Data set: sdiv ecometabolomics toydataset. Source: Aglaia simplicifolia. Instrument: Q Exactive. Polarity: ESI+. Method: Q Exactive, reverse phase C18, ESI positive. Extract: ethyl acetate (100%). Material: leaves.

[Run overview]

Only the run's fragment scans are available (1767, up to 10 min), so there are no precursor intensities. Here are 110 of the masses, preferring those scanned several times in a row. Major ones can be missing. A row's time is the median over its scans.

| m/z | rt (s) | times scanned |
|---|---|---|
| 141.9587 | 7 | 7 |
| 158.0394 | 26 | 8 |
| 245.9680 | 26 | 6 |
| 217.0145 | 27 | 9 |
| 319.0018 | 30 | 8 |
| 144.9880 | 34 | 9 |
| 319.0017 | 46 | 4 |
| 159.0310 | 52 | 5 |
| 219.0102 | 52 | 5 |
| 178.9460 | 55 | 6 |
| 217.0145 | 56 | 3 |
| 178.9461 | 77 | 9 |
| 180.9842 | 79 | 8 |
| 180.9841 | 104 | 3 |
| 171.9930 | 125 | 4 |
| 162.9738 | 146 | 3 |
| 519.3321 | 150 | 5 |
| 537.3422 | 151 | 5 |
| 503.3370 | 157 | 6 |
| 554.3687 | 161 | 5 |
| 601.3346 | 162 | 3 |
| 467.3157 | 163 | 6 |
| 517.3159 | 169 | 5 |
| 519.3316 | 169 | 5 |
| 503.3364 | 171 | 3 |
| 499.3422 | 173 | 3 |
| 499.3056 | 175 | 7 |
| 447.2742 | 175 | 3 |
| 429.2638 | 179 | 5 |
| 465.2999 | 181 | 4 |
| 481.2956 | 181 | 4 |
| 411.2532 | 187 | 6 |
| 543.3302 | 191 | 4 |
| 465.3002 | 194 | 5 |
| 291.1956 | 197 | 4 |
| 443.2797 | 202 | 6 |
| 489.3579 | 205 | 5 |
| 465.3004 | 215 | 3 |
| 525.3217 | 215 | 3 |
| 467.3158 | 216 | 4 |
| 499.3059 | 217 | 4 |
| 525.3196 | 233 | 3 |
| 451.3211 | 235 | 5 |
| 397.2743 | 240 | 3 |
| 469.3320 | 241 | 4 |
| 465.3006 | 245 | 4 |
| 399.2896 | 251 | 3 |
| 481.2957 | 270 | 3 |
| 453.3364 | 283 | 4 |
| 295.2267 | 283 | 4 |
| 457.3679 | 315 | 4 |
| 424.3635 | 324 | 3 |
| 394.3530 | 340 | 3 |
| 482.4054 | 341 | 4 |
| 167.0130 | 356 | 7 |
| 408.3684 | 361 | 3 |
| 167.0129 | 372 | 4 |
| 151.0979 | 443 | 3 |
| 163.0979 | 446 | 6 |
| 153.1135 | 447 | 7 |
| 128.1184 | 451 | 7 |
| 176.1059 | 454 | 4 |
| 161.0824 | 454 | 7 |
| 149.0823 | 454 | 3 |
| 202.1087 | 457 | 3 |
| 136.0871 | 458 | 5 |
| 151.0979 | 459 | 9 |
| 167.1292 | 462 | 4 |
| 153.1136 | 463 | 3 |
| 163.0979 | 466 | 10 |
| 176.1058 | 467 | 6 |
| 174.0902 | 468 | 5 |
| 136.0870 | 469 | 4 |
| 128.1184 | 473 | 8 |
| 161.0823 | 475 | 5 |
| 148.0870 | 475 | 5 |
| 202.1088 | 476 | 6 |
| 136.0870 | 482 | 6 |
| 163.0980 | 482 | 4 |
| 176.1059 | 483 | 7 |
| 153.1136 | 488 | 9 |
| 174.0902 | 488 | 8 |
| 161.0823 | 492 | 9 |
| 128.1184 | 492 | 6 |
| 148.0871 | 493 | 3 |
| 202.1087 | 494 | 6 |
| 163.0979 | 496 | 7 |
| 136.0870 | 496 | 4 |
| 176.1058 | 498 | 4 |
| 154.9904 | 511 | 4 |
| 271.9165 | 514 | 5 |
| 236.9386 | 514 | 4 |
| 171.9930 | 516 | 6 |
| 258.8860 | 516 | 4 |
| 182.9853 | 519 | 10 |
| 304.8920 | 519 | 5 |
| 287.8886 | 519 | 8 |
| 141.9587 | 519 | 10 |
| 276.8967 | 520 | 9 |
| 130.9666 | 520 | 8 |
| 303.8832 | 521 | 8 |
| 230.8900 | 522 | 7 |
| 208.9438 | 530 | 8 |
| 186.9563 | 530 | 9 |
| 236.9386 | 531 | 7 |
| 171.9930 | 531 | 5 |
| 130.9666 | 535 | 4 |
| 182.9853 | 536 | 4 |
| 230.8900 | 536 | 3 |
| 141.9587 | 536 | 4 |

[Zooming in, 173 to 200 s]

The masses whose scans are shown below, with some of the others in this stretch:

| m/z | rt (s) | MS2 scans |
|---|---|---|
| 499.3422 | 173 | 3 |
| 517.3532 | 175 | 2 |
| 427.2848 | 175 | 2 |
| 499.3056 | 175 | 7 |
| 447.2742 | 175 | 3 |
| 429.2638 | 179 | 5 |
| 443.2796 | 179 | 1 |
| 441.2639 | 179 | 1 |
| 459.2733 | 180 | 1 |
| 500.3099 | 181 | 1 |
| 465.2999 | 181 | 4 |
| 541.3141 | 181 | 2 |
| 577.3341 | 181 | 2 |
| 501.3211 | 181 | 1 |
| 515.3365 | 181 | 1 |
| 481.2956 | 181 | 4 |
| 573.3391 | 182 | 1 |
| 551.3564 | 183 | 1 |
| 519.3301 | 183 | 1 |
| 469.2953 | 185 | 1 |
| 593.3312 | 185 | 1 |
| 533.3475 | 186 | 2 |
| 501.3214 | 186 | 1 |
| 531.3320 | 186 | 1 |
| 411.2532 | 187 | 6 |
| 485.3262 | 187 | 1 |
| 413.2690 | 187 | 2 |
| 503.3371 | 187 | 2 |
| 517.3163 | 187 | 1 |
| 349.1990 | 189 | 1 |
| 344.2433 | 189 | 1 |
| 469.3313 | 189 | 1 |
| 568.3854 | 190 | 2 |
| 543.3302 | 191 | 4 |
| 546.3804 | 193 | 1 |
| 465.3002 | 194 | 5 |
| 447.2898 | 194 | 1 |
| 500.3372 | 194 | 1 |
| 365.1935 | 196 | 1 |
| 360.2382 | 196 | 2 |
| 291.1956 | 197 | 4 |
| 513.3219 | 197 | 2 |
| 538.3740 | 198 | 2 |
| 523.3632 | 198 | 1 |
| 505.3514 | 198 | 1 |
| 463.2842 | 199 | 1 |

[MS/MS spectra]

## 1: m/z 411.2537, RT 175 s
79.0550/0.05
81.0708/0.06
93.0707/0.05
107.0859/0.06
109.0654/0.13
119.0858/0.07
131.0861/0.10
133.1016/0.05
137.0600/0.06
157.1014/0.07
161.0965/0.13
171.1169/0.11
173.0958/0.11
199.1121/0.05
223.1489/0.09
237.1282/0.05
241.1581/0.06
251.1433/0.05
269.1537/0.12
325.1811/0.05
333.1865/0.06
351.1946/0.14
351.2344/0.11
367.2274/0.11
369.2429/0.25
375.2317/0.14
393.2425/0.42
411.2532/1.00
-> The ion is C26H35O4+.
Peak formulas, by exact mass: 79.0550 C6H7+; 81.0708 C6H9+; 93.0707 C7H9+; 107.0859 C8H11+; 109.0654 C7H9O+; 119.0858 C9H11+; 131.0861 C10H11+; 137.0600 C8H9O2+; 157.1014 C12H13+; 161.0965 C11H13O+; 171.1169 C13H15+; 173.0958 C12H13O+; 199.1121 C14H15O+; 223.1489 C17H19+; 237.1282 C17H17O+; 251.1433 C18H19O+; 269.1537 C18H21O2+; 325.1811 C21H25O3+; 333.1865 C23H25O2+; 351.2344 C24H31O2+; 367.2274 C24H31O3+; 369.2429 C24H33O3+; 375.2317 C26H31O2+; 393.2425 C26H33O3+; 411.2532 precursor

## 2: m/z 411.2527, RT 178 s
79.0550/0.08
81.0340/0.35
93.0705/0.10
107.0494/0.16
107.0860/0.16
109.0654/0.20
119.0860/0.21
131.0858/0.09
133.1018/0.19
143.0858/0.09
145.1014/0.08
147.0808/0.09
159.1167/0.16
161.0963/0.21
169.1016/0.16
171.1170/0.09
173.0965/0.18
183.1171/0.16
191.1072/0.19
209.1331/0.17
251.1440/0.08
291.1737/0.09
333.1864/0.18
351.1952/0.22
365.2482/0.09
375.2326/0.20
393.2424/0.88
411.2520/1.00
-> The ion is C26H35O4+.
Peak formulas, by exact mass: 79.0550 C6H7+; 81.0340 C5H5O+; 93.0705 C7H9+; 107.0494 C7H7O+; 107.0860 C8H11+; 109.0654 C7H9O+; 119.0860 C9H11+; 131.0858 C10H11+; 143.0858 C11H11+; 145.1014 C11H13+; 147.0808 C10H11O+; 159.1167 C12H15+; 161.0963 C11H13O+; 169.1016 C13H13+; 171.1170 C13H15+; 173.0965 C12H13O+; 183.1171 C14H15+; 191.1072 C12H15O2+; 209.1331 C16H17+; 251.1440 C18H19O+; 333.1864 C23H25O2+; 351.1952 C23H27O3+; 365.2482 C25H33O2+; 375.2326 C26H31O2+; 393.2424 C26H33O3+; 411.2520 precursor

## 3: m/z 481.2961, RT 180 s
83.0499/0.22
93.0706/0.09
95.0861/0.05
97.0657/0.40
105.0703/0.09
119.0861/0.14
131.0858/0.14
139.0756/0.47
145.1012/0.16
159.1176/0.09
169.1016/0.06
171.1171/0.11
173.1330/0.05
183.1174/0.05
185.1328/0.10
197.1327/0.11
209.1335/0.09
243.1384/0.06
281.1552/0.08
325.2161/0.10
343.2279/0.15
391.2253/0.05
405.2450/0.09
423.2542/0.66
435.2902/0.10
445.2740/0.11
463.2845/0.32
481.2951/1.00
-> The ion is C30H41O5+. This ion alone may not settle the call.
Peak formulas, by exact mass: 83.0499 C5H7O+; 93.0706 C7H9+; 95.0861 C7H11+; 97.0657 C6H9O+; 105.0703 C8H9+; 119.0861 C9H11+; 131.0858 C10H11+; 139.0756 C8H11O2+; 145.1012 C11H13+; 159.1176 C12H15+; 169.1016 C13H13+; 171.1171 C13H15+; 173.1330 C13H17+; 183.1174 C14H15+; 185.1328 C14H17+; 197.1327 C15H17+; 209.1335 C16H17+; 243.1384 C16H19O2+; 281.1552 C19H21O2+; 325.2161 C22H29O2+; 343.2279 C22H31O3+; 405.2450 C27H33O3+; 423.2542 C27H35O4+; 435.2902 C29H39O3+; 445.2740 C30H37O3+; 463.2845 C30H39O4+; 481.2951 precursor

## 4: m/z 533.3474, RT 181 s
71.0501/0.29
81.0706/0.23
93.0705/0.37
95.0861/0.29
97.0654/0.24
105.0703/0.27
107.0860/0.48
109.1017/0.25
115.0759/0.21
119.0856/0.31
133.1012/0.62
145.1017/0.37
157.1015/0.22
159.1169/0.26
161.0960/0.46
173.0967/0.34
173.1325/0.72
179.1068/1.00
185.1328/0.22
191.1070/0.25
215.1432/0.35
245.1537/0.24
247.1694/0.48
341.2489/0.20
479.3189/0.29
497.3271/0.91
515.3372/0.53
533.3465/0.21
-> The ion is C31H49O7+.
Peak formulas, by exact mass: 71.0501 C4H7O+; 81.0706 C6H9+; 93.0705 C7H9+; 95.0861 C7H11+; 97.0654 C6H9O+; 105.0703 C8H9+; 107.0860 C8H11+; 109.1017 C8H13+; 115.0759 C6H11O2+; 119.0856 C9H11+; 145.1017 C11H13+; 157.1015 C12H13+; 159.1169 C12H15+; 161.0960 C11H13O+; 173.0967 C12H13O+; 173.1325 C13H17+; 179.1068 C11H15O2+; 185.1328 C14H17+; 191.1070 C12H15O2+; 215.1432 C15H19O+; 245.1537 C16H21O2+; 247.1694 C16H23O2+; 341.2489 C23H33O2+; 479.3189 C31H43O4+; 497.3271 C31H45O5+; 515.3372 C31H47O6+; 533.3465 precursor

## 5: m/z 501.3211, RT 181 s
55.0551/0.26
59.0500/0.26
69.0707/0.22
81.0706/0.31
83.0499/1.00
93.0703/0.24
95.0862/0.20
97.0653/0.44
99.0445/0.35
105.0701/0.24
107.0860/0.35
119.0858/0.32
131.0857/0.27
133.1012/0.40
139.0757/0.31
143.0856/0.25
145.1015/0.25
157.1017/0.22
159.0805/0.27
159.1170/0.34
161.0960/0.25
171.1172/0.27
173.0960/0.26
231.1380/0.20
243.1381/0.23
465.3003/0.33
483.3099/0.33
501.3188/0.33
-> The ion is C30H45O6+.
Peak formulas, by exact mass: 55.0551 C4H7+; 59.0500 C3H7O+; 69.0707 C5H9+; 81.0706 C6H9+; 83.0499 C5H7O+; 93.0703 C7H9+; 95.0862 C7H11+; 97.0653 C6H9O+; 99.0445 C5H7O2+; 105.0701 C8H9+; 107.0860 C8H11+; 119.0858 C9H11+; 131.0857 C10H11+; 139.0757 C8H11O2+; 143.0856 C11H11+; 145.1015 C11H13+; 157.1017 C12H13+; 159.0805 C11H11O+; 159.1170 C12H15+; 161.0960 C11H13O+; 171.1172 C13H15+; 173.0960 C12H13O+; 231.1380 C15H19O2+; 243.1381 C16H19O2+; 465.3003 C30H41O4+; 483.3099 C30H43O5+; 501.3188 precursor

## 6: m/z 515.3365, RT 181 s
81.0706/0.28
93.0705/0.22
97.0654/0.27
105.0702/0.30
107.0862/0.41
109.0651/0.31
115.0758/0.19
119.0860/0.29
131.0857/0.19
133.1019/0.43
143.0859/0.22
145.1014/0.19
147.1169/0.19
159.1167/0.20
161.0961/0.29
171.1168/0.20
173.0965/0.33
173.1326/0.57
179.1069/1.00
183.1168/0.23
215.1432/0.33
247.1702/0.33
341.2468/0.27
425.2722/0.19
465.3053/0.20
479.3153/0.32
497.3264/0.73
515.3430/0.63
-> Losses from the precursor: H2O to 497.3264, 2 H2O to 479.3153. Formula candidates: C31H47O6+ 0.90. Under C31H47O6+: fragments: 497.3264 C31H45O5+, 479.3153 C31H43O4+, 247.1702 C16H23O2+, 215.1432 C15H19O+, 183.1168 C14H15+, 179.1069 C11H15O2+, 173.1326 C13H17+, 173.0965 C12H13O+, 171.1168 C13H15+, 161.0961 C11H13O+, 159.1167 C12H15+, 147.1169 C11H15+, 145.1014 C11H13+, 143.0859 C11H11+, 131.0857 C10H11+, 119.0860 C9H11+, 115.0758 C6H11O2+, 109.0651 C7H9O+, 107.0862 C8H11+, 105.0702 C8H9+, 97.0654 C6H9O+, 93.0705 C7H9+, 81.0706 C6H9+.

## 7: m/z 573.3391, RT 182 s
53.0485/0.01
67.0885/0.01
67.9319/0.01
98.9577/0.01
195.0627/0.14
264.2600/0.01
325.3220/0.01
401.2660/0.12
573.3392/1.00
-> Tentative composition C31H50NaO8+.
Peak formulas, by exact mass: 195.0627 C8H12NaO4+; 401.2660 C23H38NaO4+; 573.3392 precursor

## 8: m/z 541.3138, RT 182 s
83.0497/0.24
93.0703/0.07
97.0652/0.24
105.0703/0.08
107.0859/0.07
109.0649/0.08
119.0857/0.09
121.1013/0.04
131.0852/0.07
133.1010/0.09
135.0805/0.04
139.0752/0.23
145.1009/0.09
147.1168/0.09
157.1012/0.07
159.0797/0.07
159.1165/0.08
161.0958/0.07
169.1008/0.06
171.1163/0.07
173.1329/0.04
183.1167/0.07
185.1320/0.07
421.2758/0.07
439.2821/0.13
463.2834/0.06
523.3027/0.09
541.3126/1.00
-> Likely formula C30H46O7 ([M+Na]+, ion C30H46NaO7+).
Peak formulas, by exact mass: 83.0497 C5H7O+; 93.0703 C7H9+; 97.0652 C6H9O+; 105.0703 C8H9+; 107.0859 C8H11+; 109.0649 C7H9O+; 119.0857 C9H11+; 121.1013 C9H13+; 131.0852 C10H11+; 135.0805 C9H11O+; 139.0752 C8H11O2+; 145.1009 C11H13+; 147.1168 C11H15+; 157.1012 C12H13+; 159.1165 C12H15+; 161.0958 C11H13O+; 169.1008 C13H13+; 173.1329 C13H17+; 183.1167 C14H15+; 421.2758 C28H37O3+; 439.2821 C26H40NaO4+; 463.2834 C28H40NaO4+; 523.3027 C30H44NaO6+; 541.3126 precursor

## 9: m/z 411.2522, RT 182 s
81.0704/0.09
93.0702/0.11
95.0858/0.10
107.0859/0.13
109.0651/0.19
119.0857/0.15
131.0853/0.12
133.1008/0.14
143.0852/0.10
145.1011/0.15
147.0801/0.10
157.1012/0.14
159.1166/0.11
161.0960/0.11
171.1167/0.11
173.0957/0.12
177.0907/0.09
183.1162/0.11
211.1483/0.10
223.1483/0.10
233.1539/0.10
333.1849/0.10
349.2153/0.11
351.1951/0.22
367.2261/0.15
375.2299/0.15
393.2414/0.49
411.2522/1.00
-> The ion is C26H35O4+. A better scan would help confirm this.
Peak formulas, by exact mass: 81.0704 C6H9+; 93.0702 C7H9+; 95.0858 C7H11+; 107.0859 C8H11+; 109.0651 C7H9O+; 119.0857 C9H11+; 131.0853 C10H11+; 143.0852 C11H11+; 145.1011 C11H13+; 147.0801 C10H11O+; 157.1012 C12H13+; 159.1166 C12H15+; 161.0960 C11H13O+; 171.1167 C13H15+; 173.0957 C12H13O+; 177.0907 C11H13O2+; 211.1483 C16H19+; 223.1483 C17H19+; 233.1539 C15H21O2+; 333.1849 C23H25O2+; 351.1951 C23H27O3+; 411.2522 precursor

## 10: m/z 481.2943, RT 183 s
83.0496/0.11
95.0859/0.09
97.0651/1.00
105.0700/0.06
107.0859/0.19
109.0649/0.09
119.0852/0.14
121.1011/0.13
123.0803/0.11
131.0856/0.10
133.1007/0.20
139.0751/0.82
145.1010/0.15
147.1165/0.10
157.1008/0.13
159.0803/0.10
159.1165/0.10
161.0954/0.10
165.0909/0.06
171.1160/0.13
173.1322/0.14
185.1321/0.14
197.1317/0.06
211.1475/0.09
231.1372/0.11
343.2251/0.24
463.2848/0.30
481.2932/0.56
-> Losses from the precursor: H2O to 463.2848. Low-mass fragments fit 145.1010 C11H13+, 131.0856 C10H11+, 121.1011 C9H13+, 119.0852 C9H11+, 107.0859 C8H11+, 105.0700 C8H9+, 97.0651 C6H9O+, 95.0859 C7H11+, 83.0496 C5H7O+.

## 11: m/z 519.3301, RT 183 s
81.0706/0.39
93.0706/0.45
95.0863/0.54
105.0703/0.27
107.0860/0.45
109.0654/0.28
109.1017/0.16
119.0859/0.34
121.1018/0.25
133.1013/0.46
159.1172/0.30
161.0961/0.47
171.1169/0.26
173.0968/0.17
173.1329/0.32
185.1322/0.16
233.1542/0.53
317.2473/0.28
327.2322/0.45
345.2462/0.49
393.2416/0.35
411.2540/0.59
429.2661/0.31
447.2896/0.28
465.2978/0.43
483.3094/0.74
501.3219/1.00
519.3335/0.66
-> Elutes with scan 8, and the two masses fit one molecule, C30H46O7, as [M+Na]+ there and [M+H]+ here. The ion is then C30H47O7+.
Peak formulas, by exact mass: 81.0706 C6H9+; 93.0706 C7H9+; 95.0863 C7H11+; 105.0703 C8H9+; 107.0860 C8H11+; 109.0654 C7H9O+; 109.1017 C8H13+; 119.0859 C9H11+; 121.1018 C9H13+; 159.1172 C12H15+; 161.0961 C11H13O+; 171.1169 C13H15+; 173.0968 C12H13O+; 173.1329 C13H17+; 185.1322 C14H17+; 233.1542 C15H21O2+; 317.2473 C21H33O2+; 327.2322 C22H31O2+; 429.2661 C26H37O5+; 447.2896 C30H39O3+; 501.3219 C30H45O6+; 519.3335 precursor

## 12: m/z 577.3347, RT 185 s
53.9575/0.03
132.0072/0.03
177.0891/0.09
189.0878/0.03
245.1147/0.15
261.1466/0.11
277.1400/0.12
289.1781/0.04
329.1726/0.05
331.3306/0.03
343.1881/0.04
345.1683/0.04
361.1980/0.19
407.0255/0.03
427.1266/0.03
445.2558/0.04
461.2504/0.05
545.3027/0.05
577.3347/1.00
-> Tentative composition C30H50NaO9+.
Peak formulas, by exact mass: 177.0891 C9H14NaO2+; 245.1147 C13H18NaO3+; 261.1466 C14H22NaO3+; 289.1781 C16H26NaO3+; 329.1726 C18H26NaO4+; 343.1881 C19H28NaO4+; 345.1683 C18H26NaO5+; 445.2558 C24H38NaO6+; 461.2504 C24H38NaO7+; 577.3347 precursor

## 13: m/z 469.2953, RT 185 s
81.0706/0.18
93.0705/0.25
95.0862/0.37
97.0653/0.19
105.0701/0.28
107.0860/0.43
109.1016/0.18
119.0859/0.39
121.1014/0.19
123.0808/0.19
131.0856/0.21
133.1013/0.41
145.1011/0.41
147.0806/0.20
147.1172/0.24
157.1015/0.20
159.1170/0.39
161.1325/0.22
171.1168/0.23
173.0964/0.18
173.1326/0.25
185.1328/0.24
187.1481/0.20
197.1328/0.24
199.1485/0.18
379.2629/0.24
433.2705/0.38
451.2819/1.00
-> Low-mass fragments fit 173.1326 C13H17+, 171.1168 C13H15+, 161.1325 C12H17+, 159.1170 C12H15+, 157.1015 C12H13+, 147.1172 C11H15+, 145.1011 C11H13+, 131.0856 C10H11+, 123.0808 C8H11O+, 121.1014 C9H13+, 119.0859 C9H11+, 109.1016 C8H13+, 107.0860 C8H11+, 105.0701 C8H9+, 97.0653 C6H9O+, 95.0862 C7H11+, 93.0705 C7H9+, 81.0706 C6H9+.

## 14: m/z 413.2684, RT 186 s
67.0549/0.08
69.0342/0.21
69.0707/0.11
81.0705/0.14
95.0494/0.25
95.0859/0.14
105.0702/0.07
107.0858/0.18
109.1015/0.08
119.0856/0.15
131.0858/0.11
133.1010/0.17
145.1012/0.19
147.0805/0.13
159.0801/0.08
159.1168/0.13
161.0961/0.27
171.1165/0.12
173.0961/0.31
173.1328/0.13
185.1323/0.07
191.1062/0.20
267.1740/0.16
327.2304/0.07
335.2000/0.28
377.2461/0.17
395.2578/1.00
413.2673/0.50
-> The ion is C26H37O4+.
Peak formulas, by exact mass: 67.0549 C5H7+; 69.0342 C4H5O+; 69.0707 C5H9+; 81.0705 C6H9+; 95.0494 C6H7O+; 95.0859 C7H11+; 105.0702 C8H9+; 107.0858 C8H11+; 109.1015 C8H13+; 119.0856 C9H11+; 131.0858 C10H11+; 145.1012 C11H13+; 147.0805 C10H11O+; 159.0801 C11H11O+; 159.1168 C12H15+; 161.0961 C11H13O+; 171.1165 C13H15+; 173.0961 C12H13O+; 173.1328 C13H17+; 185.1323 C14H17+; 395.2578 C26H35O3+; 413.2673 precursor

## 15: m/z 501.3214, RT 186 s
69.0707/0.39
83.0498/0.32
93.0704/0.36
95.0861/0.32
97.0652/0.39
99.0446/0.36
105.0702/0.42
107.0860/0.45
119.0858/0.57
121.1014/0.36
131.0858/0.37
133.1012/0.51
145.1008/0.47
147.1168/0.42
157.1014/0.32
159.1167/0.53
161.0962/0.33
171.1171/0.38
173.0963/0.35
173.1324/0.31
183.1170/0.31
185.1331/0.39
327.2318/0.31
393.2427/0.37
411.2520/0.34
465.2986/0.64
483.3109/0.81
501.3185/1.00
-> Losses from the precursor: H2O to 483.3109. Low-mass fragments fit 173.1324 C13H17+, 171.1171 C13H15+, 159.1167 C12H15+, 157.1014 C12H13+, 147.1168 C11H15+, 131.0858 C10H11+, 121.1014 C9H13+, 119.0858 C9H11+, 107.0860 C8H11+, 105.0702 C8H9+, 99.0446 C5H7O2+, 97.0652 C6H9O+, 95.0861 C7H11+, 93.0704 C7H9+, 83.0498 C5H7O+, 69.0707 C5H9+.

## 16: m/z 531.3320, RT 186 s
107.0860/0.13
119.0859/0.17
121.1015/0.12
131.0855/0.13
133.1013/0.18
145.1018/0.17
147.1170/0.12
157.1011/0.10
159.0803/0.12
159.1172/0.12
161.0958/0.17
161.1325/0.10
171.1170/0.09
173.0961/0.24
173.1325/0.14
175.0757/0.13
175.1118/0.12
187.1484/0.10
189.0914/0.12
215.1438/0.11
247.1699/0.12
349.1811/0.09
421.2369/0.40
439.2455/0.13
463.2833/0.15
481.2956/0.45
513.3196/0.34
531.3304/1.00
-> Tentative composition C31H47O7+.
Peak formulas, by exact mass: 107.0860 C8H11+; 119.0859 C9H11+; 121.1015 C9H13+; 131.0855 C10H11+; 145.1018 C11H13+; 147.1170 C11H15+; 157.1011 C12H13+; 159.0803 C11H11O+; 159.1172 C12H15+; 161.0958 C11H13O+; 161.1325 C12H17+; 171.1170 C13H15+; 173.0961 C12H13O+; 173.1325 C13H17+; 175.0757 C11H11O2+; 175.1118 C12H15O+; 187.1484 C14H19+; 189.0914 C12H13O2+; 215.1438 C15H19O+; 247.1699 C16H23O2+; 481.2956 C30H41O5+; 531.3304 precursor

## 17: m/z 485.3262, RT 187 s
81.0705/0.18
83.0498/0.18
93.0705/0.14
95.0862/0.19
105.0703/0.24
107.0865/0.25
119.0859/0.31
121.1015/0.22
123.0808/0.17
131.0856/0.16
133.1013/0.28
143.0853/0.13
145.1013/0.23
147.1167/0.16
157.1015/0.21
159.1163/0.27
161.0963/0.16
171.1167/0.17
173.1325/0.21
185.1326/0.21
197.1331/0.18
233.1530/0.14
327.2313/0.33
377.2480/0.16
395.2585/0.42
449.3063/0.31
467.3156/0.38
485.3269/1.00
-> The ion is C30H45O5+.
Peak formulas, by exact mass: 81.0705 C6H9+; 83.0498 C5H7O+; 93.0705 C7H9+; 95.0862 C7H11+; 105.0703 C8H9+; 107.0865 C8H11+; 119.0859 C9H11+; 121.1015 C9H13+; 123.0808 C8H11O+; 131.0856 C10H11+; 143.0853 C11H11+; 145.1013 C11H13+; 147.1167 C11H15+; 157.1015 C12H13+; 161.0963 C11H13O+; 171.1167 C13H15+; 173.1325 C13H17+; 185.1326 C14H17+; 197.1331 C15H17+; 395.2585 C26H35O3+; 449.3063 C30H41O3+; 467.3156 C30H43O4+; 485.3269 precursor

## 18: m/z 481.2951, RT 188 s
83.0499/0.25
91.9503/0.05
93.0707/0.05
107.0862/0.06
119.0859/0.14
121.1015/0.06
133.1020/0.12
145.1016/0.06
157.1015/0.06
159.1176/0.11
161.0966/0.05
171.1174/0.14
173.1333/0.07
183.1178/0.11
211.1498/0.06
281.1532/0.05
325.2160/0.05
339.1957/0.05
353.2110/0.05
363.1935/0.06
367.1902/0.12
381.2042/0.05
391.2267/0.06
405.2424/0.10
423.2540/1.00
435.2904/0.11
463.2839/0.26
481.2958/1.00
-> Tentative composition C30H41O5+.
Peak formulas, by exact mass: 83.0499 C5H7O+; 93.0707 C7H9+; 107.0862 C8H11+; 119.0859 C9H11+; 121.1015 C9H13+; 145.1016 C11H13+; 157.1015 C12H13+; 159.1176 C12H15+; 161.0966 C11H13O+; 171.1174 C13H15+; 173.1333 C13H17+; 183.1178 C14H15+; 281.1532 C19H21O2+; 325.2160 C22H29O2+; 339.1957 C22H27O3+; 353.2110 C23H29O3+; 367.1902 C23H27O4+; 391.2267 C26H31O3+; 405.2424 C27H33O3+; 423.2540 C27H35O4+; 435.2904 C29H39O3+; 463.2839 C30H39O4+; 481.2958 precursor

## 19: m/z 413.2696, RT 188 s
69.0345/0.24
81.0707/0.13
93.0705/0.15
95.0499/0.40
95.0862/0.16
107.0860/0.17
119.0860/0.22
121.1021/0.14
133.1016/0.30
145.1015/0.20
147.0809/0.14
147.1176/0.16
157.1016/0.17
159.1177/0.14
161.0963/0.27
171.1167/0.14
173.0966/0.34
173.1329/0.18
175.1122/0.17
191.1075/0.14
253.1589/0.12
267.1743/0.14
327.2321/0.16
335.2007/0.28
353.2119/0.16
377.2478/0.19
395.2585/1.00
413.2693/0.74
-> The ion is C26H37O4+.
Peak formulas, by exact mass: 69.0345 C4H5O+; 81.0707 C6H9+; 93.0705 C7H9+; 95.0499 C6H7O+; 95.0862 C7H11+; 107.0860 C8H11+; 119.0860 C9H11+; 121.1021 C9H13+; 145.1015 C11H13+; 147.0809 C10H11O+; 147.1176 C11H15+; 157.1016 C12H13+; 159.1177 C12H15+; 161.0963 C11H13O+; 171.1167 C13H15+; 173.0966 C12H13O+; 173.1329 C13H17+; 175.1122 C12H15O+; 191.1075 C12H15O2+; 253.1589 C18H21O+; 267.1743 C19H23O+; 327.2321 C22H31O2+; 335.2007 C23H27O2+; 353.2119 C23H29O3+; 377.2478 C26H33O2+; 395.2585 C26H35O3+; 413.2693 precursor

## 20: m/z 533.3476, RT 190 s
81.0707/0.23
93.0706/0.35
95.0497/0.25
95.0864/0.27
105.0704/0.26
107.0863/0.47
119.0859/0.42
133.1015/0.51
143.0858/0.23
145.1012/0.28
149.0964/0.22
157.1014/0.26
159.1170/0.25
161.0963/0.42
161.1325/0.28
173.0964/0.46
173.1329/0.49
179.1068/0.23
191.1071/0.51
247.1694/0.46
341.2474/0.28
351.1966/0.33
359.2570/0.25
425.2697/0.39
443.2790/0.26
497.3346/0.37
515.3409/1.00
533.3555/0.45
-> The ion is C31H49O7+.
Peak formulas, by exact mass: 81.0707 C6H9+; 93.0706 C7H9+; 95.0497 C6H7O+; 95.0864 C7H11+; 105.0704 C8H9+; 107.0863 C8H11+; 119.0859 C9H11+; 143.0858 C11H11+; 145.1012 C11H13+; 149.0964 C10H13O+; 157.1014 C12H13+; 159.1170 C12H15+; 161.0963 C11H13O+; 161.1325 C12H17+; 173.0964 C12H13O+; 173.1329 C13H17+; 179.1068 C11H15O2+; 191.1071 C12H15O2+; 247.1694 C16H23O2+; 341.2474 C23H33O2+; 443.2790 C27H39O5+

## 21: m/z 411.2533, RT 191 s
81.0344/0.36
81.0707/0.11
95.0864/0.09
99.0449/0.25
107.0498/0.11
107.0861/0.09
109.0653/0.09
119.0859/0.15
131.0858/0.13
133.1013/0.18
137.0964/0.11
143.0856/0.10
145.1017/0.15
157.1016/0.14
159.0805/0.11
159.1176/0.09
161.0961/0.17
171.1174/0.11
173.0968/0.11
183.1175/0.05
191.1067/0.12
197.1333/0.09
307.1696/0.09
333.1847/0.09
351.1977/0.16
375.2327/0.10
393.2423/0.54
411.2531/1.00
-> The ion is C26H35O4+.
Peak formulas, by exact mass: 81.0344 C5H5O+; 81.0707 C6H9+; 95.0864 C7H11+; 99.0449 C5H7O2+; 107.0498 C7H7O+; 107.0861 C8H11+; 109.0653 C7H9O+; 119.0859 C9H11+; 131.0858 C10H11+; 137.0964 C9H13O+; 143.0856 C11H11+; 145.1017 C11H13+; 157.1016 C12H13+; 159.0805 C11H11O+; 159.1176 C12H15+; 161.0961 C11H13O+; 171.1174 C13H15+; 173.0968 C12H13O+; 183.1175 C14H15+; 191.1067 C12H15O2+; 197.1333 C15H17+; 307.1696 C21H23O2+; 333.1847 C23H25O2+; 351.1977 C23H27O3+; 375.2327 C26H31O2+; 393.2423 C26H33O3+; 411.2531 precursor

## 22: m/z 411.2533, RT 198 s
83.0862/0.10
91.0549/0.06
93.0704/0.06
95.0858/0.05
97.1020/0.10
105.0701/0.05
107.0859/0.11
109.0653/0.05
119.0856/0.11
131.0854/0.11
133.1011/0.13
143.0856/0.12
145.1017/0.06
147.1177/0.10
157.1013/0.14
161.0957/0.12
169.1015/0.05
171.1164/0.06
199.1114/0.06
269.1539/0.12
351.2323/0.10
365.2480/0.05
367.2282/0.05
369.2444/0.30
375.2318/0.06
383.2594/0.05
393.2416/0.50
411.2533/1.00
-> The ion is C26H35O4+.
Peak formulas, by exact mass: 83.0862 C6H11+; 91.0549 C7H7+; 93.0704 C7H9+; 95.0858 C7H11+; 97.1020 C7H13+; 105.0701 C8H9+; 107.0859 C8H11+; 109.0653 C7H9O+; 119.0856 C9H11+; 131.0854 C10H11+; 143.0856 C11H11+; 145.1017 C11H13+; 147.1177 C11H15+; 157.1013 C12H13+; 161.0957 C11H13O+; 169.1015 C13H13+; 199.1114 C14H15O+; 269.1539 C18H21O2+; 351.2323 C24H31O2+; 365.2480 C25H33O2+; 367.2282 C24H31O3+; 369.2444 C24H33O3+; 375.2318 C26H31O2+; 383.2594 C25H35O3+; 411.2533 precursor

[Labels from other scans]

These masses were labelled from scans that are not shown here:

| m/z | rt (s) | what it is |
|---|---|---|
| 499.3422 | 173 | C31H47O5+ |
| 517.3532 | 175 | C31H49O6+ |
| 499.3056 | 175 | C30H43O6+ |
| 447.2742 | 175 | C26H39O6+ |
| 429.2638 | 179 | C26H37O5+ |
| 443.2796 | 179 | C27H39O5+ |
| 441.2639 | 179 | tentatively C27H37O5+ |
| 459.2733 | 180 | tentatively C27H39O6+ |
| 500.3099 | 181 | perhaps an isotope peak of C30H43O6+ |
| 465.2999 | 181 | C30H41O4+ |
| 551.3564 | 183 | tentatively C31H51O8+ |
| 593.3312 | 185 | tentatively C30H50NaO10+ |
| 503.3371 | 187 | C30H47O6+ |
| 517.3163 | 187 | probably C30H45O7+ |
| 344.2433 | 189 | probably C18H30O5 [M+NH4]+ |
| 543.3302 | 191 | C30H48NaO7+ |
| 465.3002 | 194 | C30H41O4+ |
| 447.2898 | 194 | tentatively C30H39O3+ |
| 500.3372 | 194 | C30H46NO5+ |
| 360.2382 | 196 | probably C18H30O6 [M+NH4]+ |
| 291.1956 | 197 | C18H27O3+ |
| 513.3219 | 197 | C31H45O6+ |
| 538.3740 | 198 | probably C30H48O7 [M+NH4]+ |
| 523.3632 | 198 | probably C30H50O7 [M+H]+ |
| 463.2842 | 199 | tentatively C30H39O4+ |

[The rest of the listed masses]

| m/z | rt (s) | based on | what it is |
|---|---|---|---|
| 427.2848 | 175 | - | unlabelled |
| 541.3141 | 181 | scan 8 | probably C30H46O7 [M+Na]+ |
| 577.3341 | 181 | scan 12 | tentatively C30H50NaO9+ |
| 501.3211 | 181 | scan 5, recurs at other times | C30H45O6+ (perhaps background, or a peak's tail) |
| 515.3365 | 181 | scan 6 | unlabelled |
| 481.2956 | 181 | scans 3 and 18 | probably C30H41O5+ |
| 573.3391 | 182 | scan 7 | tentatively C31H50NaO8+ |
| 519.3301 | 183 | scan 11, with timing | probably [M+H]+ of the molecule that gives 541.3141 (C30H46O7) |
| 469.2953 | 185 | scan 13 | unlabelled |
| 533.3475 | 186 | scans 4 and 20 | C31H49O7+ |
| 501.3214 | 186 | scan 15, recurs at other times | unlabelled (perhaps background, or a peak's tail) |
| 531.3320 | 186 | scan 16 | tentatively C31H47O7+ |
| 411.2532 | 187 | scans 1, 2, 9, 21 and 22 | C26H35O4+ |
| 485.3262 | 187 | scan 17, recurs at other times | C30H45O5+ (perhaps background, or a peak's tail) |
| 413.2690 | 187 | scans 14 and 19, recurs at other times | C26H37O4+ (perhaps background, or a peak's tail) |
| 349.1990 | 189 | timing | probably [M+Na]+ of the molecule that gives 344.2433 (C18H30O5) |
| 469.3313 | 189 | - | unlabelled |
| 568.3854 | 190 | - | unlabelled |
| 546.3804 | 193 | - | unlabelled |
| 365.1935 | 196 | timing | probably [M+Na]+ of the molecule that gives 360.2382 (C18H30O6) |
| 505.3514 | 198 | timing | probably [M+H-H2O]+ of the molecule that gives 523.3632 (C30H50O7) |

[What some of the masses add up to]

- At 181 s, 2 masses probably come from one molecule, C30H46O7: 541.3141 [M+Na]+ and 519.3301 [M+H]+.
- At 189 s, 2 masses probably come from one molecule, C18H30O5: 344.2433 [M+NH4]+ and 349.1990 [M+Na]+.
- At 196 s, 2 masses probably come from one molecule, C18H30O6: 360.2382 [M+NH4]+ and 365.1935 [M+Na]+.
- At 198 s, 2 masses probably come from one molecule, C30H50O7: 523.3632 [M+H]+ and 505.3514 [M+H-H2O]+.